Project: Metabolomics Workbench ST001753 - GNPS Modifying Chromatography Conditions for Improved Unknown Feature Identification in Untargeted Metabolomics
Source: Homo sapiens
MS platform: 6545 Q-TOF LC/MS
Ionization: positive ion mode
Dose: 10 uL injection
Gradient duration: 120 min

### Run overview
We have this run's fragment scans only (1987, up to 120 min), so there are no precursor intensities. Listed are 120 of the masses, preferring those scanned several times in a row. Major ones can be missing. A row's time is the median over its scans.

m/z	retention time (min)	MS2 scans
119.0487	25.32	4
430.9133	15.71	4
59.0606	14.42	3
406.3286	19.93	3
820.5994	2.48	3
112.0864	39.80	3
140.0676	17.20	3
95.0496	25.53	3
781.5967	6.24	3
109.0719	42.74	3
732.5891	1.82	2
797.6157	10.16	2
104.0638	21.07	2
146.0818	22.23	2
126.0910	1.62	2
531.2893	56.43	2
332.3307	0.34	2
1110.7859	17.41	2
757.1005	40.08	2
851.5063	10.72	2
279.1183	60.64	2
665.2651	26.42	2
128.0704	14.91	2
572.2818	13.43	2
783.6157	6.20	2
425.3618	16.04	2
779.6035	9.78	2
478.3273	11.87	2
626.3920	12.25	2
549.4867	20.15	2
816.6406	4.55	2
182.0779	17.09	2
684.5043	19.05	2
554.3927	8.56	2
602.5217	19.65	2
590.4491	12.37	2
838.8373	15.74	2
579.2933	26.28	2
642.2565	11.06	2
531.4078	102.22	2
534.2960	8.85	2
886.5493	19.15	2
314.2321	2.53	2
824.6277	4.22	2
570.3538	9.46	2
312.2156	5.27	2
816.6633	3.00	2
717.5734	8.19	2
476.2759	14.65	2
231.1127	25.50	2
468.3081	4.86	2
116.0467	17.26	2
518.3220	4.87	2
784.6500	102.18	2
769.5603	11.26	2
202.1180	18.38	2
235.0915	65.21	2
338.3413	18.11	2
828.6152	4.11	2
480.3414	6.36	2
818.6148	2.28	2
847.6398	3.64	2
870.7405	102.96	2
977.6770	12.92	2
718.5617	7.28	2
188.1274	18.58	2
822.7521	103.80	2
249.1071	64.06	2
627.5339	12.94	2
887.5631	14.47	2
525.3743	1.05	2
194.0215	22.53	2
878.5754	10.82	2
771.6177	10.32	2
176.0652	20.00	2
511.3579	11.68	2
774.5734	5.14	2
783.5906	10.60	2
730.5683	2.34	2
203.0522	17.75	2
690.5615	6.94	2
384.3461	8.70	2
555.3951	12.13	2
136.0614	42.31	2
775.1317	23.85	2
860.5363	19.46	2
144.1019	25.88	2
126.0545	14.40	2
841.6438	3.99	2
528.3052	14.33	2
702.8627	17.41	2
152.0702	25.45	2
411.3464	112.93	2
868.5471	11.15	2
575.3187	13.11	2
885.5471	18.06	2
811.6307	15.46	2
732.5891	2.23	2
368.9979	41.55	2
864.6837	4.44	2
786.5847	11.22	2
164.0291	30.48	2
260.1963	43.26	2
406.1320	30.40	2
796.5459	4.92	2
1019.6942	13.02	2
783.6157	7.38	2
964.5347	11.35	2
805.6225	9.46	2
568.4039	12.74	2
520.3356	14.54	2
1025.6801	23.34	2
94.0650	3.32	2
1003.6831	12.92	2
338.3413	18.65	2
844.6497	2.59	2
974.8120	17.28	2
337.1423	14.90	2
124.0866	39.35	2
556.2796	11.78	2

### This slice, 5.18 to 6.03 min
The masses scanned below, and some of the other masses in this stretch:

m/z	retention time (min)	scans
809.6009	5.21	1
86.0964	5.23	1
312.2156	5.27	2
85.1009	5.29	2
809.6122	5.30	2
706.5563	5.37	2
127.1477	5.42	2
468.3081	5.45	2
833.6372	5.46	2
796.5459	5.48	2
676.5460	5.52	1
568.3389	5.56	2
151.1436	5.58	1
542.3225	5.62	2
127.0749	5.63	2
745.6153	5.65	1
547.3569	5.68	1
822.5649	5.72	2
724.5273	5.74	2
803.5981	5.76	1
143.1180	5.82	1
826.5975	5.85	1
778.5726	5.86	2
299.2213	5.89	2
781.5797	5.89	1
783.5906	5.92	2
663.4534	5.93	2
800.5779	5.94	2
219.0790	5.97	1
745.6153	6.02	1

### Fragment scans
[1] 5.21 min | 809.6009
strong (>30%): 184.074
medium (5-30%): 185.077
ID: A weak lead: PC 34:1;O2, C42H82NO10P, [M+NH4]+. (p = 0.60).
Peak assignments: m/z 184.074 C5H15NO4P+

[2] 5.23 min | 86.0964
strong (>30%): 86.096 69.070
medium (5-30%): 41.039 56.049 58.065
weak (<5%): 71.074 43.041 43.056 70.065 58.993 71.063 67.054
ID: Ion C5H12N+, likely [M+H]+ of C5H11N; structure open. (p = 0.95).
Peak assignments: m/z 41.039 C3H5+ | m/z 56.049 C3H6N+ | m/z 58.065 C3H8N+ | m/z 69.070 C5H9+ | m/z 86.096 precursor
Chance of each structure for C5H11N [M+H]+: Piperidine, C1CCNCC1 0.22 | pentan-3-imine, CCC(=N)CC 0.08 | 2-ethyl-3-methylaziridine, CCC1NC1C 0.06 | 2-ethyl-2-methylaziridine, CCC1(C)CN1 0.04 | 1-ethylcyclopropan-1-amine, CCC1(N)CC1 0.03 | other 0.57

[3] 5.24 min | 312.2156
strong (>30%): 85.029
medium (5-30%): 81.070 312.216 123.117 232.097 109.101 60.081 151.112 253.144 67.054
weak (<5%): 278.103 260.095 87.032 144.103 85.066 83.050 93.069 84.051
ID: acylcarnitine; CAR 10:2; C17H29NO4; [M+H]+.
Peak assignments: m/z 60.081 C3H10N+ | m/z 67.054 C5H7+ | m/z 81.070 C6H9+ | m/z 85.029 C4H5O2+ | m/z 85.066 C5H9O+ | m/z 109.101 C8H13+ | m/z 123.117 C9H15+ | m/z 144.103 C7H14NO2+ | m/z 151.112 C10H15O+ | m/z 253.144 C14H21O4+ | m/z 312.216 precursor

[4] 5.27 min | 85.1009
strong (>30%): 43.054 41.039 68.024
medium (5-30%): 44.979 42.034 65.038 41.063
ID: Ion formula C6H13+; adduct and structure open. (p = 0.98).
Peak assignments: m/z 41.039 C3H5+ | m/z 43.054 C3H7+

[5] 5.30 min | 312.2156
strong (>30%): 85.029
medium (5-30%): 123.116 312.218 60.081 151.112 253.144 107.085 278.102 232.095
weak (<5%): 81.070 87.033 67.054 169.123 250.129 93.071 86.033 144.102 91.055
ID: Level 3: CAR 10:2 | C17H29NO4 | [M+H]+.
Peak assignments: m/z 60.081 C3H10N+ | m/z 67.054 C5H7+ | m/z 81.070 C6H9+ | m/z 85.029 C4H5O2+ | m/z 107.085 C8H11+ | m/z 123.116 C9H15+ | m/z 151.112 C10H15O+ | m/z 253.144 C14H21O4+ | m/z 312.218 precursor

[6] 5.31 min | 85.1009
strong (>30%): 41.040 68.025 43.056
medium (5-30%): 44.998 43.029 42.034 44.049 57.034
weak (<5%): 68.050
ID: Ion formula probably C6H13+. The call may need more than this one scan.

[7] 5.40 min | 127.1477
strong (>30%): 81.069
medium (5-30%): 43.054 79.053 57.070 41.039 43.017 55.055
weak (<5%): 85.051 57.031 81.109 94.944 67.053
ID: Ion formula C9H19+; adduct and structure open. Much of the strong signal is not assigned to this ion.

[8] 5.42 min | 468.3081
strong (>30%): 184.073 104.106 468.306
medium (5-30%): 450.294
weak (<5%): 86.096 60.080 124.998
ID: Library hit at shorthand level: LPC 14:0 | C22H47NO7P | [M]+. Belongs to lysophosphatidylcholine.
Peak assignments: m/z 60.080 C3H10N+ | m/z 86.096 C5H12N+ | m/z 104.106 C5H14NO+ | m/z 184.073 C5H15NO4P+ | m/z 468.306 precursor

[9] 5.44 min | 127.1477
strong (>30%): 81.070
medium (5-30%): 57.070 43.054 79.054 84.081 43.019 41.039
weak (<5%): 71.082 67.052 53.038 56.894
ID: Ion formula C9H19+; adduct and structure open. Much of the strong signal is not assigned to this ion.

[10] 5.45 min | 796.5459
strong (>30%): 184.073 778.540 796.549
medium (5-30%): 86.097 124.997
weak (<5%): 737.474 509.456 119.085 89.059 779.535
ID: Probably PC 36:5;O, C44H78NO9P, as [M+H]+. (p = 0.87).
Peak assignments: m/z 86.097 C5H12N+ | m/z 184.073 C5H15NO4P+ | m/z 737.474 C41H70O9P+ | m/z 778.540 C44H77NO8P+ | m/z 796.549 precursor

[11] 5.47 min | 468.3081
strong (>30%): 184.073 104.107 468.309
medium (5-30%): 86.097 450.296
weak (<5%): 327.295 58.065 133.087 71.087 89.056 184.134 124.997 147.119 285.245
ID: Lipid: LPC 14:0 (C22H46NO7P, [M+H]+). Branching and the place of the chain on the backbone are not determined.
Peak assignments: m/z 86.097 C5H12N+ | m/z 104.107 C5H14NO+ | m/z 184.073 C5H15NO4P+ | m/z 450.296 C22H45NO6P+ | m/z 468.309 precursor

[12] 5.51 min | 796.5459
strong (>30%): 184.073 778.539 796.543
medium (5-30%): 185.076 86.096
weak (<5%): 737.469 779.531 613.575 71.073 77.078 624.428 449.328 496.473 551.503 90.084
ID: Probably PC 36:5;O, C44H78NO9P, as [M+H]+. (p = 0.88).
Peak assignments: m/z 86.096 C5H12N+ | m/z 184.073 C5H15NO4P+ | m/z 778.539 C44H77NO8P+ | m/z 796.543 precursor

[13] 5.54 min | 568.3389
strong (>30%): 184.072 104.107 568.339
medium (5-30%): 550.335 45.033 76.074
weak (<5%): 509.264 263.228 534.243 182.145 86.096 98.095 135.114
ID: Ion C30H51NO7P+, likely [M+H]+ of C30H50NO7P; structure open. (p = 0.84). Likely class: Glycerophospholipids.
Peak assignments: m/z 45.033 C2H5O+ | m/z 104.107 C5H14NO+ | m/z 184.072 C5H15NO4P+ | m/z 509.264 C27H42O7P+ | m/z 568.339 precursor

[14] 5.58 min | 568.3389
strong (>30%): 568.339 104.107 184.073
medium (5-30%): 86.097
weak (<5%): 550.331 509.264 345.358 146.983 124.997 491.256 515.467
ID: Ion C30H51NO7P+, likely [M+H]+ of C30H50NO7P; structure open. (p = 0.85). Likely class: Glycerophospholipids.
Peak assignments: m/z 86.097 C5H12N+ | m/z 104.107 C5H14NO+ | m/z 184.073 C5H15NO4P+ | m/z 509.264 C27H42O7P+ | m/z 550.331 C30H49NO6P+ | m/z 568.339 precursor

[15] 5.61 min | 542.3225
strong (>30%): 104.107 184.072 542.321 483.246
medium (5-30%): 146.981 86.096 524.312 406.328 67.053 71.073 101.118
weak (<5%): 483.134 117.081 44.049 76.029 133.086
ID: Probably LPC 20:5, C28H48NO7P, as [M+H]+. (p = 0.76).
Peak assignments: m/z 67.053 C5H7+ | m/z 86.096 C5H12N+ | m/z 104.107 C5H14NO+ | m/z 184.072 C5H15NO4P+ | m/z 524.312 C28H47NO6P+ | m/z 542.321 precursor

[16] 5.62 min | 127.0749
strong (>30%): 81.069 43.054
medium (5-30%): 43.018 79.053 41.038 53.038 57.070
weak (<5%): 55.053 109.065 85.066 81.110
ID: Ion C7H11O2+, likely [M+H]+ of C7H10O2; structure open. (p = 0.91).
Peak assignments: m/z 41.038 C3H5+ | m/z 43.018 C2H3O+ | m/z 43.054 C3H7+ | m/z 53.038 C4H5+ | m/z 55.053 C4H7+ | m/z 57.070 C4H9+ | m/z 79.053 C6H7+ | m/z 81.069 C6H9+ | m/z 109.065 C7H9O+

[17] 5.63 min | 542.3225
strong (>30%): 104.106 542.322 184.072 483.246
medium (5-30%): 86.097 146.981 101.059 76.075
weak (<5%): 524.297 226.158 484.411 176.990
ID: Small ions: 104.106 C5H14NO+, 86.097 C5H12N+, 76.075 C3H10NO+. Ranked ion formulas (unconfirmed): C26H50NNaO7P+, score 0.09.

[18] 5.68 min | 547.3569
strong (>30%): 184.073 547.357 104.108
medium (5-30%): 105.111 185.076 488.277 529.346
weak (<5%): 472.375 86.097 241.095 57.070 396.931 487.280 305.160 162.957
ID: A weak lead: LPC 20:3, C28H52NO7P, [M+H]+. The selected precursor is its M+1 isotope peak. (p = 0.58)

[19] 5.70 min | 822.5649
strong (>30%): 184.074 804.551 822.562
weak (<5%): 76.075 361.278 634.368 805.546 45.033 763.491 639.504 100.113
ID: Probably PC 38:6;O, C46H80NO9P, as [M+H]+. (p = 0.81).
Peak assignments: m/z 184.074 C5H15NO4P+ | m/z 804.551 C46H79NO8P+ | m/z 822.562 precursor

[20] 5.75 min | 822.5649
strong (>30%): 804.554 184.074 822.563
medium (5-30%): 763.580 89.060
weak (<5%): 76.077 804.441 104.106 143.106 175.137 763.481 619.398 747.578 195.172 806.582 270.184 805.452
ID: Probably PC 38:6;O, C46H80NO9P, as [M+H]+. (p = 0.79).
Peak assignments: m/z 104.106 C5H14NO+ | m/z 184.074 C5H15NO4P+ | m/z 804.554 C46H79NO8P+ | m/z 822.563 precursor

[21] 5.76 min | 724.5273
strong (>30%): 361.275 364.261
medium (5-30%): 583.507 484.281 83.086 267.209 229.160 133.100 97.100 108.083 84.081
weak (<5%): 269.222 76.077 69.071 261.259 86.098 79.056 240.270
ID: A weak lead: PE O-36:5, C41H74NO7P, [M+H]+. (p = 0.55).
Peak assignments: m/z 69.071 C5H9+ | m/z 76.077 C3H10NO+ | m/z 83.086 C6H11+ | m/z 84.081 C5H10N+ | m/z 97.100 C7H13+ | m/z 133.100 C10H13+ | m/z 229.160 C16H21O+ | m/z 261.259 C19H33+ | m/z 361.275 C23H37O3+ | m/z 484.281 C25H43NO6P+ | m/z 583.507 C39H67O3+

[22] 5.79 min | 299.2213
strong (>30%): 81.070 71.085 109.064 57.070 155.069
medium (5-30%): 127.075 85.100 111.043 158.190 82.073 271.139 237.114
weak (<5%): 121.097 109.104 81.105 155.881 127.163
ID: Ion C17H31O4+, likely [M+H]+ of C17H30O4; structure open. (p = 0.98).
Peak assignments: m/z 57.070 C4H9+ | m/z 71.085 C5H11+ | m/z 81.070 C6H9+ | m/z 109.064 C7H9O+ | m/z 111.043 C6H7O2+ | m/z 127.075 C7H11O2+ | m/z 155.069 C8H11O3+
Chance of each structure for C17H30O4 [M+H]+: 2-(7-methyloctoxycarbonyl)cyclohexane-1-carboxylic acid, CC(C)CCCCCCOC(=O)C1CCCCC1C(=O)O (in silico) 0.07 | Mono-isononyl-cyclohexane-1,2-dicarboxylate, CCCCC(C)CCCOC(=O)C1CCCCC1C(=O)O 0.05 | other 0.88

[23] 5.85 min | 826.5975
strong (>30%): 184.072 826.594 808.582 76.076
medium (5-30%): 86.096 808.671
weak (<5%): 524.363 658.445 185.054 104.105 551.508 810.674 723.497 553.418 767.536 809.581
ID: Ion C46H85NO9P+, likely [M+H]+ of C46H84NO9P; structure open. (p = 0.80). Likely class: Glycerophospholipids.
Peak assignments: m/z 76.076 C3H10NO+ | m/z 86.096 C5H12N+ | m/z 184.072 C5H15NO4P+ | m/z 658.445 C35H65NO8P+ | m/z 808.582 C46H83NO8P+ | m/z 826.594 precursor

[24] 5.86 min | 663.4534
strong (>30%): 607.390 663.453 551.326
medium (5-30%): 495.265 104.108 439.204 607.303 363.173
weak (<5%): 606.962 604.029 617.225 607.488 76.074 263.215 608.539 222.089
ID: [M+H]+ of C42H63O4P; a weak lead is Tris(2,4-di-tert-butylphenyl)phosphate, CC(C)(C)c1ccc(OP(=O)(Oc2ccc(C(C)(C)C)cc2C(C)(C)C)Oc2ccc(C(C)(C)C)cc2C(C)(C)C)c(C(C)(C)C)c1 or something close to it. (p = 0.62). Likely class: Organic phosphoric acids and derivatives.
Peak assignments: m/z 439.204 C26H32O4P+ | m/z 495.265 C30H40O4P+ | m/z 551.326 C34H48O4P+ | m/z 607.390 C38H56O4P+ | m/z 663.453 precursor
Chance of each structure for C42H63O4P [M+H]+: Tris(2,4-di-tert-butylphenyl)phosphate, CC(C)(C)c1ccc(OP(=O)(Oc2ccc(C(C)(C)C)cc2C(C)(C)C)Oc2ccc(C(C)(C)C)cc2C(C)(C)C)c(C(C)(C)C)c1 0.15 | tris(3,4-ditert-butylphenyl) phosphate, CC(C)(C)c1ccc(OP(=O)(Oc2ccc(C(C)(C)C)c(C(C)(C)C)c2)Oc2ccc(C(C)(C)C)c(C(C)(C)C)c2)cc1C(C)(C)C 0.06 | tris(3,5-ditert-butylphenyl) phosphate, CC(C)(C)c1cc(OP(=O)(Oc2cc(C(C)(C)C)cc(C(C)(C)C)c2)Oc2cc(C(C)(C)C)cc(C(C)(C)C)c2)cc(C(C)(C)C)c1 0.05 | tris(2,6-ditert-butylphenyl) phosphate, CC(C)(C)c1cccc(C(C)(C)C)c1OP(=O)(Oc1c(C(C)(C)C)cccc1C(C)(C)C)Oc1c(C(C)(C)C)cccc1C(C)(C)C 0.05 | tris(2,5-ditert-butylphenyl) phosphate, CC(C)(C)c1ccc(C(C)(C)C)c(OP(=O)(Oc2cc(C(C)(C)C)ccc2C(C)(C)C)Oc2cc(C(C)(C)C)ccc2C(C)(C)C)c1 0.04 | other 0.65

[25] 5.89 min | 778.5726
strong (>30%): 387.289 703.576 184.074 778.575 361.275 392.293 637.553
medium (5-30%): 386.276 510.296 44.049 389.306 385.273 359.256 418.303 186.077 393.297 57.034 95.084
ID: Ion formula C45H81NO7P+; adduct and structure open. (p = 0.98). Likely class: Glycerophospholipids.
Peak assignments: m/z 44.049 C2H6N+ | m/z 57.034 C3H5O+ | m/z 184.074 C5H15NO4P+ | m/z 359.256 C23H35O3+ | m/z 361.275 C23H37O3+ | m/z 387.289 C25H39O3+ | m/z 389.306 C25H41O3+ | m/z 510.296 C27H45NO6P+ | m/z 703.576 C44H80O4P+ | m/z 778.575 precursor

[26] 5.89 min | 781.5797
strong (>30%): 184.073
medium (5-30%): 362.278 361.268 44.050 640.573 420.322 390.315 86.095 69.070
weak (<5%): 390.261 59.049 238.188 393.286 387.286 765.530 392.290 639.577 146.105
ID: Small ions: 69.070 C5H9+, 44.050 C2H6N+.

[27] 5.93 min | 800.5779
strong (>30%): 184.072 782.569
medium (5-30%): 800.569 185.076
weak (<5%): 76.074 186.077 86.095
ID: Ion formula probably C44H83NO9P+. (p = 0.88). Likely class: Glycerophospholipids.
Peak assignments: m/z 184.072 C5H15NO4P+ | m/z 782.569 C44H81NO8P+

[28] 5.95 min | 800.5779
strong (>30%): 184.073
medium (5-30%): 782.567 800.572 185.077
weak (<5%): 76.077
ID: Probably PC 36:3;O, C44H82NO9P, as [M+H]+. (p = 0.86).
Peak assignments: m/z 184.073 C5H15NO4P+ | m/z 782.567 C44H81NO8P+ | m/z 800.572 precursor

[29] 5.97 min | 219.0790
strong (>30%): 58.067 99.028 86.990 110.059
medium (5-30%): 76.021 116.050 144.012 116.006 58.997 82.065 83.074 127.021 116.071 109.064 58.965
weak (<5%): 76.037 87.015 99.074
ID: Ion formula probably C8H15N2O3S+. The call may need more than this one scan. Much of the strong signal is not assigned to this ion.

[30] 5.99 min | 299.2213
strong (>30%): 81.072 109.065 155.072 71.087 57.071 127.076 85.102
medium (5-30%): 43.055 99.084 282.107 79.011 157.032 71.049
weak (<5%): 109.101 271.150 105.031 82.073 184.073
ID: Small ions: 109.065 C7H9O+, 85.102 C6H13+, 57.071 C4H9+, 43.055 C3H7+.

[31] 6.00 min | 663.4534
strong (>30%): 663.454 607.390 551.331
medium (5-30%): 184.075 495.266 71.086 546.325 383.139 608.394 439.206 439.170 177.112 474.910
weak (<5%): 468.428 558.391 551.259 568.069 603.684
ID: [M+H]+ of C42H63O4P; best candidate, uncertain: Tris(2,4-di-tert-butylphenyl)phosphate, CC(C)(C)c1ccc(OP(=O)(Oc2ccc(C(C)(C)C)cc2C(C)(C)C)Oc2ccc(C(C)(C)C)cc2C(C)(C)C)c(C(C)(C)C)c1. (p = 0.52).
Peak assignments: m/z 71.086 C5H11+ | m/z 383.139 C22H24O4P+ | m/z 495.266 C30H40O4P+ | m/z 546.325 C35H47O3P+• | m/z 551.331 C34H48O4P+ | m/z 607.390 C38H56O4P+ | m/z 663.454 precursor
Chance of each structure for C42H63O4P [M+H]+: Tris(2,4-di-tert-butylphenyl)phosphate, CC(C)(C)c1ccc(OP(=O)(Oc2ccc(C(C)(C)C)cc2C(C)(C)C)Oc2ccc(C(C)(C)C)cc2C(C)(C)C)c(C(C)(C)C)c1 0.52 | tris(3,4-ditert-butylphenyl) phosphate, CC(C)(C)c1ccc(OP(=O)(Oc2ccc(C(C)(C)C)c(C(C)(C)C)c2)Oc2ccc(C(C)(C)C)c(C(C)(C)C)c2)cc1C(C)(C)C 0.06 | tris(3,5-ditert-butylphenyl) phosphate, CC(C)(C)c1cc(OP(=O)(Oc2cc(C(C)(C)C)cc(C(C)(C)C)c2)Oc2cc(C(C)(C)C)cc(C(C)(C)C)c2)cc(C(C)(C)C)c1 0.04 | tris(2,5-ditert-butylphenyl) phosphate, CC(C)(C)c1ccc(C(C)(C)C)c(OP(=O)(Oc2cc(C(C)(C)C)ccc2C(C)(C)C)Oc2cc(C(C)(C)C)ccc2C(C)(C)C)c1 0.04 | tris(2,3-ditert-butylphenyl) phosphate, CC(C)(C)c1cccc(OP(=O)(Oc2cccc(C(C)(C)C)c2C(C)(C)C)Oc2cccc(C(C)(C)C)c2C(C)(C)C)c1C(C)(C)C 0.03 | other 0.31

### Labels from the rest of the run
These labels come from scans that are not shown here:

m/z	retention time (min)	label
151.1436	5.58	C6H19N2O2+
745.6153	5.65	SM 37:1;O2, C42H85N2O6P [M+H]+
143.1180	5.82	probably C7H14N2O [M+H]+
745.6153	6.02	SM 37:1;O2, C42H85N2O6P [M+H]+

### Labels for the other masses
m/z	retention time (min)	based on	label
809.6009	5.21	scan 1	tentatively PC 34:1;O2, C42H82NO10P [M+NH4]+
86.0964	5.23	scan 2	probably C5H11N [M+H]+
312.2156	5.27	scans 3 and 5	CAR 10:2, C17H29NO4 [M+H]+
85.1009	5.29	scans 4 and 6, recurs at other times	C6H13+ (perhaps background, or a peak's tail)
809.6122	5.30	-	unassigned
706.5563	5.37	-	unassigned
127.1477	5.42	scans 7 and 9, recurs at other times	probably C9H19+ (the spectrum may be mixed) (perhaps background, or a peak's tail)
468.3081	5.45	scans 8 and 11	putatively LPC 14:0, C22H47NO7P [M]+
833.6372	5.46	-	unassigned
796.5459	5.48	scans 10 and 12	likely PC 36:5;O, C44H78NO9P [M+H]+
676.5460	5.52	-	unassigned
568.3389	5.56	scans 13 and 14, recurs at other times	probably C30H50NO7P [M+H]+ (perhaps background, or a peak's tail)
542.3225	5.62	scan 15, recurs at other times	likely LPC 20:5, C28H48NO7P [M+H]+ (perhaps background, or a peak's tail)
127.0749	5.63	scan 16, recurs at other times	probably C7H10O2 [M+H]+ (perhaps background, or a peak's tail)
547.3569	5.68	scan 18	perhaps an isotope peak of C28H53NO7P+
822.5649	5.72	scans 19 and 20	likely PC 38:6;O, C46H80NO9P [M+H]+
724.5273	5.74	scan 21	tentatively PE O-36:5, C41H74NO7P [M+H]+
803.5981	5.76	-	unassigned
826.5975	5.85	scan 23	probably C46H84NO9P [M+H]+
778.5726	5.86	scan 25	C45H81NO7P+
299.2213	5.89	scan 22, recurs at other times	probably C17H30O4 [M+H]+ (perhaps background, or a peak's tail)
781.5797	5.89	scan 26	unassigned
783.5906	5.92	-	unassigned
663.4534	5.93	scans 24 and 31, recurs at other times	tentatively Tris(2,4-di-tert-butylphenyl)phosphate or an isomer, C42H63O4P [M+H]+, usually a lab contaminant (perhaps background, or a peak's tail)
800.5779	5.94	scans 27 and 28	likely PC 36:3;O, C44H82NO9P [M+H]+
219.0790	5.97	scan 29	tentatively C8H15N2O3S+ (the spectrum may be mixed)